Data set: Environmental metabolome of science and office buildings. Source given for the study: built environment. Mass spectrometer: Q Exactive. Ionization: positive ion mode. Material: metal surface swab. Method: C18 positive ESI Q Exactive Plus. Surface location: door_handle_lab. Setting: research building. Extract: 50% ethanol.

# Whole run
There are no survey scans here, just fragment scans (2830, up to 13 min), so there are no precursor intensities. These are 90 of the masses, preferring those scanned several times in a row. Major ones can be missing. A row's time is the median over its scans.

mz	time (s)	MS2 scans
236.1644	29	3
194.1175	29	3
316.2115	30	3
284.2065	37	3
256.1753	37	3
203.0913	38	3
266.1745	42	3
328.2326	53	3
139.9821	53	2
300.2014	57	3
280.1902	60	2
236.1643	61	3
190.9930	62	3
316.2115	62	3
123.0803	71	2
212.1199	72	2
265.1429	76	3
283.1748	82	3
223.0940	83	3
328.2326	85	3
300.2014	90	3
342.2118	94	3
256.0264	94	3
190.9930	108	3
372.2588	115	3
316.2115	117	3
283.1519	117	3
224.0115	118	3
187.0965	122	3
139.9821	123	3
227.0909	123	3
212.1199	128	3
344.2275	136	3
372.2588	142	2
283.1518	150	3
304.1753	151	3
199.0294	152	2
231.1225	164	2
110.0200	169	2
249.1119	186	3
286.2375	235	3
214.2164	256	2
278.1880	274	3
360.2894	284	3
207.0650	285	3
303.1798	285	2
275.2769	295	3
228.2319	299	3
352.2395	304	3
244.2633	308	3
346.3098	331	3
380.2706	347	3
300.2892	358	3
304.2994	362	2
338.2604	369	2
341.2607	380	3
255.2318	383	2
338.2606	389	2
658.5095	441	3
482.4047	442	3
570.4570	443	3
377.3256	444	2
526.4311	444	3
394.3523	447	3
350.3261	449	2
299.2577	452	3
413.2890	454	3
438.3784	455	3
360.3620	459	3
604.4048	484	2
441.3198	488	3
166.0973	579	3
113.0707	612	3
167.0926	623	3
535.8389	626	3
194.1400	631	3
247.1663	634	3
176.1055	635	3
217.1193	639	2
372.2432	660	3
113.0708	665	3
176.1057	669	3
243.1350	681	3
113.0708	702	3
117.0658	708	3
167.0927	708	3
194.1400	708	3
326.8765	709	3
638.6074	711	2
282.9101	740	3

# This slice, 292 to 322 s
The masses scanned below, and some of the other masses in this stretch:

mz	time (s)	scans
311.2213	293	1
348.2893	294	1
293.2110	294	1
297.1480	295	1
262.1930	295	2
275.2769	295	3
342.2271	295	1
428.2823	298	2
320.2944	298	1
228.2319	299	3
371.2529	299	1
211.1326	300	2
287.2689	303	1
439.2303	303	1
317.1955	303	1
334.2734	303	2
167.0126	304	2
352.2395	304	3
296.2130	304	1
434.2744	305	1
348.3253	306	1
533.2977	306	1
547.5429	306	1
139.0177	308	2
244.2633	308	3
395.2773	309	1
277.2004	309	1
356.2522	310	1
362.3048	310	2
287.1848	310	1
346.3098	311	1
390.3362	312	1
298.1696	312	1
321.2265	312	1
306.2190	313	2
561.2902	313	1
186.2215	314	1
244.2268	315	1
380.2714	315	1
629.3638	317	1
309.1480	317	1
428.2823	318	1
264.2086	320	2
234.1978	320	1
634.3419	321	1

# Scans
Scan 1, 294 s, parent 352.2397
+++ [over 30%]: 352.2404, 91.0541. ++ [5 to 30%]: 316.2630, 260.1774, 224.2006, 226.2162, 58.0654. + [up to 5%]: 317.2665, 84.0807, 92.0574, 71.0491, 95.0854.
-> Precursor loses HCl to 316.2630. By mass alone: 91.0541 C7H7+, 84.0807 C5H10N+, 58.0654 C3H8N+.

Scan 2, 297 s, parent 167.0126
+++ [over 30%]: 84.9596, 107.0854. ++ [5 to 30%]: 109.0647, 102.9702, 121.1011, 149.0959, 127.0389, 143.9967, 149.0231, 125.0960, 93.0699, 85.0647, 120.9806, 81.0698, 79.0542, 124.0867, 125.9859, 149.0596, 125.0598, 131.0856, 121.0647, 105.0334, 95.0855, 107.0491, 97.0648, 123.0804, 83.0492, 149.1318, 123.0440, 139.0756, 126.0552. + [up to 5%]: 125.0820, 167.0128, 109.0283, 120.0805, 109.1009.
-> Reads as inorganic or metal-containing ion. A better scan would help confirm this.

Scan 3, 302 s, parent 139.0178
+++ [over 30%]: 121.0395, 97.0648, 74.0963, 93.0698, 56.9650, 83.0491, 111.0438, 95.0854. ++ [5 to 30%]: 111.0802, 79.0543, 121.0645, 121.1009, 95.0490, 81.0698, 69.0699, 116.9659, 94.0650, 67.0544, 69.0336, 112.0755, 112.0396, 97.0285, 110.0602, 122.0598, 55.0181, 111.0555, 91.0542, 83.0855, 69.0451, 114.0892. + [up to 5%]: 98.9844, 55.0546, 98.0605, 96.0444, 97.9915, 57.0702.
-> Unknown.

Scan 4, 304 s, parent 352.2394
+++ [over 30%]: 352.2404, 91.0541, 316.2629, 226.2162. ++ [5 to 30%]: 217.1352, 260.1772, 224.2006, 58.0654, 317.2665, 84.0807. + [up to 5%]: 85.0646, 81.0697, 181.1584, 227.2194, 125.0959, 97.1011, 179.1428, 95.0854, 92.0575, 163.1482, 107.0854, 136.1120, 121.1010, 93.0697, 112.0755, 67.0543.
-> Precursor loses HCl to 316.2629. By mass alone: 125.0959 C8H13O+, 91.0541 C7H7+, 85.0646 C5H9O+, 84.0807 C5H10N+, 81.0697 C6H9+, 58.0654 C3H8N+.

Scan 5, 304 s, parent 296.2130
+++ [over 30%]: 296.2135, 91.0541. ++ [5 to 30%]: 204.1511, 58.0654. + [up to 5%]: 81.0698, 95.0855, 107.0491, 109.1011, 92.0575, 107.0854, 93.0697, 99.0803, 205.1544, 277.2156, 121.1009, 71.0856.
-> By mass alone: 95.0855 C7H11+, 91.0541 C7H7+, 81.0698 C6H9+, 58.0654 C3H8N+.

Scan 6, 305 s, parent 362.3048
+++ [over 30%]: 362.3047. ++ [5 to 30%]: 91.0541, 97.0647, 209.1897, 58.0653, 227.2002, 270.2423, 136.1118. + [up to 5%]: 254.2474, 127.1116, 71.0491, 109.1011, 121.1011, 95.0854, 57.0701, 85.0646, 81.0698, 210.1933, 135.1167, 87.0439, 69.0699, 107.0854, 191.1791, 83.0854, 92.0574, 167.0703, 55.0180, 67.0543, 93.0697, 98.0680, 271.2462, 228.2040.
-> The ion is C23H40NO2+.
Peak formulas, by exact mass: 55.0180 C3H3O+ | 57.0701 C4H9+ | 58.0653 C3H8N+ | 67.0543 C5H7+ | 69.0699 C5H9+ | 71.0491 C4H7O+ | 81.0698 C6H9+ | 83.0854 C6H11+ | 85.0646 C5H9O+ | 87.0439 C4H7O2+ | 91.0541 C7H7+ | 93.0697 C7H9+ | 95.0854 C7H11+ | 97.0647 C6H9O+ | 107.0854 C8H11+ | 109.1011 C8H13+ | 121.1011 C9H13+ | 127.1116 C8H15O+ | 135.1167 C10H15+ | 136.1118 C9H14N+ | 191.1791 C14H23+ | 209.1897 C14H25O+ | 227.2002 C14H27O2+ | 254.2474 C16H32NO+ | 270.2423 C16H32NO2+ | 362.3047 C23H40NO2+ precursor

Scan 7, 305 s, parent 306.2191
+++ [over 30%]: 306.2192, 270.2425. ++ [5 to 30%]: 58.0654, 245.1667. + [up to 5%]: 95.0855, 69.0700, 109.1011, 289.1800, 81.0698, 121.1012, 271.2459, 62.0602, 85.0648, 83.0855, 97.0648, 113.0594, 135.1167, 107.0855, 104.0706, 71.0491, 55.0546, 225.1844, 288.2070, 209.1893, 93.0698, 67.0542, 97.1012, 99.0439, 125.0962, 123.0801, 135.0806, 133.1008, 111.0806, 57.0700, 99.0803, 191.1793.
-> Precursor loses HCl to 270.2425. By mass alone: 135.1167 C10H15+, 135.0806 C9H11O+, 125.0962 C8H13O+, 123.0801 C8H11O+, 121.1012 C9H13+, 113.0594 C6H9O2+, 109.1011 C8H13+, 107.0855 C8H11+, 104.0706 C4H10NO2+, 99.0439 C5H7O2+, 97.1012 C7H13+, 97.0648 C6H9O+, 95.0855 C7H11+, 93.0698 C7H9+, 85.0648 C5H9O+, 83.0855 C6H11+, 81.0698 C6H9+, 71.0491 C4H7O+, 69.0700 C5H9+, 67.0542 C5H7+, 62.0602 C2H8NO+, 58.0654 C3H8N+, 55.0546 C4H7+. Formula candidates: C16H33ClNO2+ 0.14.

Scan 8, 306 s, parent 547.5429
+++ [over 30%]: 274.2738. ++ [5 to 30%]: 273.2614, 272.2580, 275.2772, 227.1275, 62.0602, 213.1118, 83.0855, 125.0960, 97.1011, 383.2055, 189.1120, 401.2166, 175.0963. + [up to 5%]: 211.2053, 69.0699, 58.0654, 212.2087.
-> The ion at 274.2738 would be the monomer if this is a proton-bound dimer. By mass alone: 125.0960 C8H13O+, 97.1011 C7H13+, 83.0855 C6H11+, 62.0602 C2H8NO+.

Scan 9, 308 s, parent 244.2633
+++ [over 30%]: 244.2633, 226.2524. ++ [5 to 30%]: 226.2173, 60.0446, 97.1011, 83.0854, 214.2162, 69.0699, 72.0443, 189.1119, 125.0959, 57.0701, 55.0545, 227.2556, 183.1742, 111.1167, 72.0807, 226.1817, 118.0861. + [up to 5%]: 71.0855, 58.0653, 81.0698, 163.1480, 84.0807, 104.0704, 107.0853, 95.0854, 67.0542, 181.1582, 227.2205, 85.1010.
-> Ion C15H34NO+, likely [M+H]+ of C15H33NO; structure open.
Peak formulas, by exact mass: 55.0545 C4H7+ | 57.0701 C4H9+ | 58.0653 C3H8N+ | 60.0446 C2H6NO+ | 69.0699 C5H9+ | 71.0855 C5H11+ | 72.0807 C4H10N+ | 81.0698 C6H9+ | 83.0854 C6H11+ | 84.0807 C5H10N+ | 97.1011 C7H13+ | 111.1167 C8H15+ | 214.2162 C13H28NO+ | 226.2524 C15H32N+ | 244.2633 C15H34NO+ precursor

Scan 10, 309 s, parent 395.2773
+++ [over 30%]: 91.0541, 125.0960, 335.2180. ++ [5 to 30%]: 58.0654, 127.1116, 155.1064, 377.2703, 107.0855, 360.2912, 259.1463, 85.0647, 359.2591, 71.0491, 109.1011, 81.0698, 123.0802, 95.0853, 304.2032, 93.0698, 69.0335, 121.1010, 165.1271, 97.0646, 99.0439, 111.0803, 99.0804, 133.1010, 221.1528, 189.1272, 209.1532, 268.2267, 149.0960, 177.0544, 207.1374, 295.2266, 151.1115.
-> Tentative composition C23H39O5+. A better scan would help confirm this.
Peak formulas, by exact mass: 69.0335 C4H5O+ | 71.0491 C4H7O+ | 81.0698 C6H9+ | 85.0647 C5H9O+ | 91.0541 C7H7+ | 93.0698 C7H9+ | 95.0853 C7H11+ | 97.0646 C6H9O+ | 99.0439 C5H7O2+ | 99.0804 C6H11O+ | 107.0855 C8H11+ | 109.1011 C8H13+ | 111.0803 C7H11O+ | 121.1010 C9H13+ | 123.0802 C8H11O+ | 125.0960 C8H13O+ | 127.1116 C8H15O+ | 133.1010 C10H13+ | 149.0960 C10H13O+ | 151.1115 C10H15O+ | 155.1064 C9H15O2+ | 165.1271 C11H17O+ | 177.0544 C10H9O3+ | 189.1272 C13H17O+ | 207.1374 C13H19O2+ | 209.1532 C13H21O2+ | 221.1528 C14H21O2+ | 295.2266 C18H31O3+ | 304.2032 C19H28O3+•

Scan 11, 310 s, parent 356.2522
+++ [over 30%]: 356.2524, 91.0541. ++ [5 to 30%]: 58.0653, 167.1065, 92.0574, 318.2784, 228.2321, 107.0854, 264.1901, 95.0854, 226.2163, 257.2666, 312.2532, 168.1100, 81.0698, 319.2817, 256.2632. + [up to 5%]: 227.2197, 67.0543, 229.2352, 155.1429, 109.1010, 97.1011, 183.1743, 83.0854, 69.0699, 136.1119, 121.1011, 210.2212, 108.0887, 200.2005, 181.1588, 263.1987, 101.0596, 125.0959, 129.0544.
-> By mass alone: 167.1065 C10H15O2+, 155.1429 C10H19O+, 109.1010 C8H13+, 107.0854 C8H11+, 97.1011 C7H13+, 95.0854 C7H11+, 91.0541 C7H7+, 83.0854 C6H11+, 81.0698 C6H9+, 69.0699 C5H9+, 67.0543 C5H7+, 58.0653 C3H8N+.

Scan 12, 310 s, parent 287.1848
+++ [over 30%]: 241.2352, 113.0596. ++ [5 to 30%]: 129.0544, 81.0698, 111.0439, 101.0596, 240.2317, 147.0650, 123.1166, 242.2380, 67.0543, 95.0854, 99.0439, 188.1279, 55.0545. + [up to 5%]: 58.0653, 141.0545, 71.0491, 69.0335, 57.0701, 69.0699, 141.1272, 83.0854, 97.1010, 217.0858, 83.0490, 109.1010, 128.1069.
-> The ion is C15H27O5+.
Peak formulas, by exact mass: 55.0545 C4H7+ | 67.0543 C5H7+ | 71.0491 C4H7O+ | 81.0698 C6H9+ | 95.0854 C7H11+ | 99.0439 C5H7O2+ | 101.0596 C5H9O2+ | 111.0439 C6H7O2+ | 113.0596 C6H9O2+ | 123.1166 C9H15+ | 129.0544 C6H9O3+ | 141.0545 C7H9O3+ | 147.0650 C6H11O4+

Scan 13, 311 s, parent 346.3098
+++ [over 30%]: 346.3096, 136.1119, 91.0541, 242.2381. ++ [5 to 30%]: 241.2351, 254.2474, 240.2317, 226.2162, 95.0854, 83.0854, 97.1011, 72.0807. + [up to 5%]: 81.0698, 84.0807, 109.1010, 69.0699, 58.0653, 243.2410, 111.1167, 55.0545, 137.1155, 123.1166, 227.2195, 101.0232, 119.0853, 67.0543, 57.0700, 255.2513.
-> Tentative composition C23H40NO+.
Peak formulas, by exact mass: 55.0545 C4H7+ | 58.0653 C3H8N+ | 69.0699 C5H9+ | 72.0807 C4H10N+ | 81.0698 C6H9+ | 83.0854 C6H11+ | 84.0807 C5H10N+ | 91.0541 C7H7+ | 95.0854 C7H11+ | 97.1011 C7H13+ | 109.1010 C8H13+ | 111.1167 C8H15+ | 123.1166 C9H15+ | 136.1119 C9H14N+ | 226.2162 C14H28NO+ | 240.2317 C15H30NO+ | 254.2474 C16H32NO+ | 346.3096 C23H40NO+ precursor
Possible structures for C23H39NO [M+H]+ (probability): CC(=CCCC(C)=NO)CCC1C(C)=CCC2C(C)(C)CCCC12C: 14% | other: 86%

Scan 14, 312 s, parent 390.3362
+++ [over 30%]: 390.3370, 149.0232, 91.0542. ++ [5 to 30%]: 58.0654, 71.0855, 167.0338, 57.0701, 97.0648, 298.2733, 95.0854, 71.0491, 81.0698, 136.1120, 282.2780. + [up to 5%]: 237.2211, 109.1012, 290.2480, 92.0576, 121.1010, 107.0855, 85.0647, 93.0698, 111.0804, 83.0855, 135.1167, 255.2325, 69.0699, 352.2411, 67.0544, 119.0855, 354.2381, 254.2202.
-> By mass alone: 136.1120 C9H14N+, 109.1012 C8H13+, 97.0648 C6H9O+, 95.0854 C7H11+, 91.0542 C7H7+, 81.0698 C6H9+, 71.0855 C5H11+, 71.0491 C4H7O+, 58.0654 C3H8N+, 57.0701 C4H9+.

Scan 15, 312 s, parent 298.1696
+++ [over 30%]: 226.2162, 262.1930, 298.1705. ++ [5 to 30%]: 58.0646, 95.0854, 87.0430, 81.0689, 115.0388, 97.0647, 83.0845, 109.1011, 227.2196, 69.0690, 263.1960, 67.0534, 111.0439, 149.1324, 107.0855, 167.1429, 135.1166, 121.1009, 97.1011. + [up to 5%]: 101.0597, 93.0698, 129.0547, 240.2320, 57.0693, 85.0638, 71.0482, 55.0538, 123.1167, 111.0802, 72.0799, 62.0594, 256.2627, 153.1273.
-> Precursor loses HCl to 262.1930. By mass alone: 167.1429 C11H19O+, 149.1324 C11H17+, 135.1166 C10H15+, 121.1009 C9H13+, 109.1011 C8H13+, 107.0855 C8H11+, 97.1011 C7H13+, 97.0647 C6H9O+, 95.0854 C7H11+, 58.0646 C3H8N+.

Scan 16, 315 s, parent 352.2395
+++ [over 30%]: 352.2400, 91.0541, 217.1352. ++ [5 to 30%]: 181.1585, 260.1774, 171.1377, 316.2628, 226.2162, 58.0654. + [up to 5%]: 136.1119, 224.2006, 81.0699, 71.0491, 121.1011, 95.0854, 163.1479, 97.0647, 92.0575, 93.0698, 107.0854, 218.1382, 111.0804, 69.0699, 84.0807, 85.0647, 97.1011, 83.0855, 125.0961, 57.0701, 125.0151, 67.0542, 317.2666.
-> Precursor loses HCl to 316.2628. By mass alone: 163.1479 C12H19+, 136.1119 C9H14N+, 121.1011 C9H13+, 107.0854 C8H11+, 97.0647 C6H9O+, 95.0854 C7H11+, 93.0698 C7H9+, 91.0541 C7H7+, 81.0699 C6H9+, 71.0491 C4H7O+, 58.0654 C3H8N+.

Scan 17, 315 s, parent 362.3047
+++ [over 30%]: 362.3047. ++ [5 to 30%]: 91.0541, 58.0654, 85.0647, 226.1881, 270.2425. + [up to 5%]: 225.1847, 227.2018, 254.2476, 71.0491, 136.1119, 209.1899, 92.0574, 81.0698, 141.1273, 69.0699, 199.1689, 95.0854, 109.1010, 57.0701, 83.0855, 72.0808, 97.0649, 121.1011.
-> Ion C23H40NO2+, likely [M]+ of C23H40NO2; structure open.
Peak formulas, by exact mass: 58.0654 C3H8N+ | 69.0699 C5H9+ | 71.0491 C4H7O+ | 81.0698 C6H9+ | 85.0647 C5H9O+ | 91.0541 C7H7+ | 95.0854 C7H11+ | 109.1010 C8H13+ | 136.1119 C9H14N+ | 141.1273 C9H17O+ | 199.1689 C12H23O2+ | 209.1899 C14H25O+ | 225.1847 C14H25O2+ | 254.2476 C16H32NO+ | 270.2425 C16H32NO2+ | 362.3047 C23H40NO2+ precursor
Possible structures for C23H40NO2 [M]+ (probability): C[N+](C)(CCCCCCCCCCCCCC(=O)O)Cc1ccccc1: 25% | other: 75%

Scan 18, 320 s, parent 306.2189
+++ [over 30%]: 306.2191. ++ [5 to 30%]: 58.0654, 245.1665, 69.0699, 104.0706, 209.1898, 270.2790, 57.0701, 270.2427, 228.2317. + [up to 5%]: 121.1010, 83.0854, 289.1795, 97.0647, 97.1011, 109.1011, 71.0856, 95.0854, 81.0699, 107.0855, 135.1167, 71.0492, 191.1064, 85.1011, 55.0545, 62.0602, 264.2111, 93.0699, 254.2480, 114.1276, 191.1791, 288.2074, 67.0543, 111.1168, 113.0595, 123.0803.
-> Precursor loses HCl to 270.2427. By mass alone: 135.1167 C10H15+, 123.0803 C8H11O+, 121.1010 C9H13+, 114.1276 C7H16N+, 113.0595 C6H9O2+, 111.1168 C8H15+, 109.1011 C8H13+, 107.0855 C8H11+, 104.0706 C4H10NO2+, 97.1011 C7H13+, 97.0647 C6H9O+, 95.0854 C7H11+, 93.0699 C7H9+, 85.1011 C6H13+, 83.0854 C6H11+, 81.0699 C6H9+, 71.0856 C5H11+, 71.0492 C4H7O+, 69.0699 C5H9+, 67.0543 C5H7+, 62.0602 C2H8NO+, 58.0654 C3H8N+, 57.0701 C4H9+, 55.0545 C4H7+. Formula candidates: C16H33ClNO2+ 0.13.

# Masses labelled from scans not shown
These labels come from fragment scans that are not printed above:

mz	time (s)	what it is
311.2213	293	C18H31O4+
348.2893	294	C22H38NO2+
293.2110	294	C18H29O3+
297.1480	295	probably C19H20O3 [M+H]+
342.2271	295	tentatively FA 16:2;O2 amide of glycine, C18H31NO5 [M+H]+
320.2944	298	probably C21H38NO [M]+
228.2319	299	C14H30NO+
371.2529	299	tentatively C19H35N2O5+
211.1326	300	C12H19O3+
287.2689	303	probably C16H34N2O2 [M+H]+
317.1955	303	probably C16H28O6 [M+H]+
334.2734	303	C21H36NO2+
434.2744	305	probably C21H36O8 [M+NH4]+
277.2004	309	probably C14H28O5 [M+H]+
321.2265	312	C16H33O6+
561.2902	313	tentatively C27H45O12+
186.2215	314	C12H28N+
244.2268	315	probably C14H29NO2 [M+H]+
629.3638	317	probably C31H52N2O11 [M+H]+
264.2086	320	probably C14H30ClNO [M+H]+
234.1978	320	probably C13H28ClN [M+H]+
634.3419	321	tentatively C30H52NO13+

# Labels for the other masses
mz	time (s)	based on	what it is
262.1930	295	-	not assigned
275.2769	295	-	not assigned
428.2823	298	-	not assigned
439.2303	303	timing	probably [M+Na]+ of the molecule that gives 434.2744 (C21H36O8)
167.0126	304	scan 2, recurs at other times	probably an inorganic or metal-containing ion (perhaps background, or a peak's tail)
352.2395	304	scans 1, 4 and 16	not assigned
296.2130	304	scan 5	not assigned
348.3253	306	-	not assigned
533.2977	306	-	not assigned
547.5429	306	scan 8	not assigned
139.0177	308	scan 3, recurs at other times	not assigned (perhaps background, or a peak's tail)
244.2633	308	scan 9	probably C15H33NO [M+H]+
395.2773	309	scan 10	tentatively C23H39O5+
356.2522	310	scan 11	not assigned
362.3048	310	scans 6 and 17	probably C23H40NO2 [M]+
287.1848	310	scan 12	C15H27O5+
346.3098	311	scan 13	tentatively C23H40NO+
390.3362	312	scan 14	not assigned
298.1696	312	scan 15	not assigned
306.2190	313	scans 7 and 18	not assigned
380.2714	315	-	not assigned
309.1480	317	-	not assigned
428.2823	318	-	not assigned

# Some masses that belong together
- At 305 s, 2 masses probably come from one molecule, C21H36O8: 434.2744 [M+NH4]+ and 439.2303 [M+Na]+.